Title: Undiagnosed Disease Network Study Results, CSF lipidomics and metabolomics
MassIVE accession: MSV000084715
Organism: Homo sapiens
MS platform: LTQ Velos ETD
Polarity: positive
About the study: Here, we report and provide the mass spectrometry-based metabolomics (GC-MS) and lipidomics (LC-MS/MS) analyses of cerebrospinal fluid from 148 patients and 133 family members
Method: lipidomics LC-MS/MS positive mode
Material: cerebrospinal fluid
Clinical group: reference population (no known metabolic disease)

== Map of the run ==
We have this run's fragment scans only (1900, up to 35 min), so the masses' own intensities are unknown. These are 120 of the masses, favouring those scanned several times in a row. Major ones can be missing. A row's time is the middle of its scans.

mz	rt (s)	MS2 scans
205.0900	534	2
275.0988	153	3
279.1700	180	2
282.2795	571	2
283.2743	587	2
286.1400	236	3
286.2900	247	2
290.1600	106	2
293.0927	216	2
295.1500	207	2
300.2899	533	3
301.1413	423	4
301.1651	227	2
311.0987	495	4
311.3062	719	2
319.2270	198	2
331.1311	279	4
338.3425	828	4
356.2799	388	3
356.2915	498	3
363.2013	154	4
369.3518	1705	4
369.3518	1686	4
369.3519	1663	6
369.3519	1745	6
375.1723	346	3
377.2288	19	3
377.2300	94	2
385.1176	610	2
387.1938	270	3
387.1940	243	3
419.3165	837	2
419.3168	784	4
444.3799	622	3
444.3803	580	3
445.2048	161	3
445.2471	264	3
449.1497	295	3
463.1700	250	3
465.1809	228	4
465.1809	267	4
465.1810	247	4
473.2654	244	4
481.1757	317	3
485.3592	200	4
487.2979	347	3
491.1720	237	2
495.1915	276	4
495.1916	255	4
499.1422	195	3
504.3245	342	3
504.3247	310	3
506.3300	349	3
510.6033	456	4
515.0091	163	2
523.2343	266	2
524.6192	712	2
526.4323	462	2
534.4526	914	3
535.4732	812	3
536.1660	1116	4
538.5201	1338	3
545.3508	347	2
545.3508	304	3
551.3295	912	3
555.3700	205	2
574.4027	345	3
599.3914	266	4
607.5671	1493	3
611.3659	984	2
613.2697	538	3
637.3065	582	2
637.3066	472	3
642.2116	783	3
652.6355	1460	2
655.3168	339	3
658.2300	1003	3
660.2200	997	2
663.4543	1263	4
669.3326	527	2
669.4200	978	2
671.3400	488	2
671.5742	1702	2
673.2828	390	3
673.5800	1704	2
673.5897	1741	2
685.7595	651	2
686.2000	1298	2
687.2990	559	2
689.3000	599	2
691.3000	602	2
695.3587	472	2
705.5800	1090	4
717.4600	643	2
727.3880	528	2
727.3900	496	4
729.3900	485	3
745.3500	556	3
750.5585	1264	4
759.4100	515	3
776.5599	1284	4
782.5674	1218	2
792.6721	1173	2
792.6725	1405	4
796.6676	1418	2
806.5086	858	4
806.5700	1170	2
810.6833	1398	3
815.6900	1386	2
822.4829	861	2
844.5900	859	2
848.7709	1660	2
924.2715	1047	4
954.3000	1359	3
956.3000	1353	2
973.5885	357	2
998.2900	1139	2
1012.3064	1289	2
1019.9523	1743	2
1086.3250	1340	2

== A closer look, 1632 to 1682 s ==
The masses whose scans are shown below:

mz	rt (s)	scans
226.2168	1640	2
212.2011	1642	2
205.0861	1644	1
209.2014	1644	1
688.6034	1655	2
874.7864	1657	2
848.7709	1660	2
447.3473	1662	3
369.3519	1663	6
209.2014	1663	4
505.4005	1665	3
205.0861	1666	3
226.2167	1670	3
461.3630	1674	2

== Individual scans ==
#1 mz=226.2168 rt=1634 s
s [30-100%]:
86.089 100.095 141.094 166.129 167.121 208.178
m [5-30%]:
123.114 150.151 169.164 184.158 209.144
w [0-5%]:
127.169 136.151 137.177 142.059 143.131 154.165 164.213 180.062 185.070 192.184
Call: Best ion formula, uncertain: C14H28NO+. A better scan would help confirm this. Some main peaks are unassigned, so the spectrum may be mixed.

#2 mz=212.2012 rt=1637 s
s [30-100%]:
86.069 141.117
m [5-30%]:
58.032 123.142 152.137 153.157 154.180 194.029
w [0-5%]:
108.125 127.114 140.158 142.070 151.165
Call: Best ion formula, uncertain: C13H26NO+. Some main peaks are unassigned, so the spectrum may be mixed.

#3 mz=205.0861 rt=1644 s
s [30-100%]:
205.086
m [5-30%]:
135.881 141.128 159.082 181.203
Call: Best ion formula, uncertain: C12H13O3+.

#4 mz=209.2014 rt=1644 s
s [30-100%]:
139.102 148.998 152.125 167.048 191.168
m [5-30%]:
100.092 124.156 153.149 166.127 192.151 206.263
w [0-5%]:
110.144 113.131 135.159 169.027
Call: The ion is C13H25N2+. A better scan would help confirm this.

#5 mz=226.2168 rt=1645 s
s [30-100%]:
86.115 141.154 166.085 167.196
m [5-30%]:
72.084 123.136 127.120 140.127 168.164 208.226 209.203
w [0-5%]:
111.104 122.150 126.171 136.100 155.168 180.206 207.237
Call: Best ion formula, uncertain: C14H28NO+. A better scan would help confirm this. Some main peaks are unassigned, so the spectrum may be mixed.

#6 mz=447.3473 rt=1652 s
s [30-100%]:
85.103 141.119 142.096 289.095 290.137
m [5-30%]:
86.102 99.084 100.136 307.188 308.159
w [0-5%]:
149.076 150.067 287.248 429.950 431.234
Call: Best ion formula, uncertain: C28H47O4+. A better scan would help confirm this. Some main peaks are unassigned, so the spectrum may be mixed.

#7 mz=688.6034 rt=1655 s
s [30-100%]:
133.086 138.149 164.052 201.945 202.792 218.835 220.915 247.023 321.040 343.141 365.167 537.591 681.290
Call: Best ion formula, uncertain: C47H78NO2+. A better scan would help confirm this.

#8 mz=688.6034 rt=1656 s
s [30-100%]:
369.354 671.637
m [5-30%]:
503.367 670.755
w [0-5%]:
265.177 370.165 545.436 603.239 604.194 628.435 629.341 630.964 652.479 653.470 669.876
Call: Level 3: CE 20:5 | C47H74O2 | [M+NH4]+.

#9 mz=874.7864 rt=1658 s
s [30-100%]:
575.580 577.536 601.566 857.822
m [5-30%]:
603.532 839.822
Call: Best ion formula, uncertain: C55H104NO6+. A better scan would help confirm this.

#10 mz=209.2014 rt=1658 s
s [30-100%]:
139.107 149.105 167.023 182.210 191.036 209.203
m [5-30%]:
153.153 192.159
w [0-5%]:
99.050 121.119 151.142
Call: The ion is C13H25N2+. A better scan would help confirm this. Some main peaks are unassigned, so the spectrum may be mixed.

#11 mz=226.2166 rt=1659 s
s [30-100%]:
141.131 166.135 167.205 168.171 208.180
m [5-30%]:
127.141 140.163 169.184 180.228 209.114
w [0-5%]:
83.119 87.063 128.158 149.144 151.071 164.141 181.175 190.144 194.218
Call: Best ion formula, uncertain: C14H28NO+. A better scan would help confirm this. Some main peaks are unassigned, so the spectrum may be mixed.

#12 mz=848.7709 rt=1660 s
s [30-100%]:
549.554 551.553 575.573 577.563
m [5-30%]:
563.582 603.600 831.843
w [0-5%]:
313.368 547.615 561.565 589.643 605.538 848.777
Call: The ion is C53H102NO6+. A better scan would help confirm this.

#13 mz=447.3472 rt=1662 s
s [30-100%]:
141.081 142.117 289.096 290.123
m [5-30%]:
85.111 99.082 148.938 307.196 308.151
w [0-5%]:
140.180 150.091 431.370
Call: The ion is C28H47O4+. A better scan would help confirm this. Some main peaks are unassigned, so the spectrum may be mixed.

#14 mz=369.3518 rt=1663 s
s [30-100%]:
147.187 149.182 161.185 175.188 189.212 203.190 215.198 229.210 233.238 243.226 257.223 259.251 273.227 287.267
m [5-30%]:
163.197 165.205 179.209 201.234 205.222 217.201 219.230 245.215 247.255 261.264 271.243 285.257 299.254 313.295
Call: Best ion formula, uncertain: C27H45+. A better scan would help confirm this. Some main peaks are unassigned, so the spectrum may be mixed.

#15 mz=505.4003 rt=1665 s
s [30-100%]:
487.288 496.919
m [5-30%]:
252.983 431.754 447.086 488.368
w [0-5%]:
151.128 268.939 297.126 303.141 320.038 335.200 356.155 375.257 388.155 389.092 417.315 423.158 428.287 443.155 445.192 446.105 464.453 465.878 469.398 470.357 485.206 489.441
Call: Best ion formula, uncertain: C30H53N2O4+. A better scan would help confirm this.

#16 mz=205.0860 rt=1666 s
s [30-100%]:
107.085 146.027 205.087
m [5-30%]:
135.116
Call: Best ion formula, uncertain: C12H13O3+.

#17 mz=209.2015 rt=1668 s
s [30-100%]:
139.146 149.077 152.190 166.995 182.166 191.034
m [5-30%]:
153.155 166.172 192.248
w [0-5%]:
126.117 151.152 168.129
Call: The ion is C13H25N2+. A better scan would help confirm this. Some main peaks are unassigned, so the spectrum may be mixed.

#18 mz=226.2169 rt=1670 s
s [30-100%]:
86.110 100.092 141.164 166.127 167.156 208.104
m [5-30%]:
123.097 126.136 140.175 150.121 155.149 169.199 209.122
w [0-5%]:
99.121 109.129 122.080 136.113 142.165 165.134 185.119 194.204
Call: Best ion formula, uncertain: C14H28NO+. Some main peaks are unassigned, so the spectrum may be mixed.

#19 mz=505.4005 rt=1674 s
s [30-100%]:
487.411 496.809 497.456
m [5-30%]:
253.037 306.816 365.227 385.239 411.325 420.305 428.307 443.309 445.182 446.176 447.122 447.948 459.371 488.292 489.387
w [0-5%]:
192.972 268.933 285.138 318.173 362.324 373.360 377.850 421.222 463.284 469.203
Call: Best ion formula, uncertain: C30H53N2O4+. A better scan would help confirm this.

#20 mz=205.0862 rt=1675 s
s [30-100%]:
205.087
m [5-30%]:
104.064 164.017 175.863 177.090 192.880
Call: Best ion formula, uncertain: C12H13O3+.

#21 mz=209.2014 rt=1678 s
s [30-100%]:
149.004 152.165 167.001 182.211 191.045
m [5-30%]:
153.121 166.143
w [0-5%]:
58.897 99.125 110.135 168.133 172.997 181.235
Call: The ion is C13H25N2+. A better scan would help confirm this. Some main peaks are unassigned, so the spectrum may be mixed.

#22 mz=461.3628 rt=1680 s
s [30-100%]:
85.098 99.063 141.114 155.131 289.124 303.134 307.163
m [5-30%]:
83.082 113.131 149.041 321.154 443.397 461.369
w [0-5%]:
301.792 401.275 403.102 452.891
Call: Best ion formula, uncertain: C29H49O4+. Another ion of the same compound would help confirm this. Some main peaks are unassigned, so the spectrum may be mixed.

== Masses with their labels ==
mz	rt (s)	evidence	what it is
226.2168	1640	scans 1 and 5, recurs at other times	tentatively C14H28NO+ (the spectrum may be mixed) (perhaps background, or a peak's tail)
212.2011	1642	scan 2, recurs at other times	tentatively C13H26NO+ (the spectrum may be mixed) (perhaps background, or a peak's tail)
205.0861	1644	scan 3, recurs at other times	tentatively C12H13O3+ (perhaps background, or a peak's tail)
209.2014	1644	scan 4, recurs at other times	probably C13H25N2+ (perhaps background, or a peak's tail)
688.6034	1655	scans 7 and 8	CE 20:5, C47H74O2 [M+NH4]+
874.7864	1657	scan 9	tentatively C55H104NO6+
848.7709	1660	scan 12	probably C53H102NO6+
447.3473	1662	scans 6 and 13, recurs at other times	tentatively C28H47O4+ (the spectrum may be mixed) (perhaps background, or a peak's tail)
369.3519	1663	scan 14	tentatively C27H45+ (the spectrum may be mixed)
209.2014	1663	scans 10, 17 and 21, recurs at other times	probably C13H25N2+ (the spectrum may be mixed) (perhaps background, or a peak's tail)
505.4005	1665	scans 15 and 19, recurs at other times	tentatively C30H53N2O4+ (perhaps background, or a peak's tail)
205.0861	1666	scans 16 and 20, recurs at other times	tentatively C12H13O3+ (perhaps background, or a peak's tail)
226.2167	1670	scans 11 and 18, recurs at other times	tentatively C14H28NO+ (the spectrum may be mixed) (perhaps background, or a peak's tail)
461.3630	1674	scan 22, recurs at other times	tentatively C29H49O4+ (the spectrum may be mixed) (perhaps background, or a peak's tail)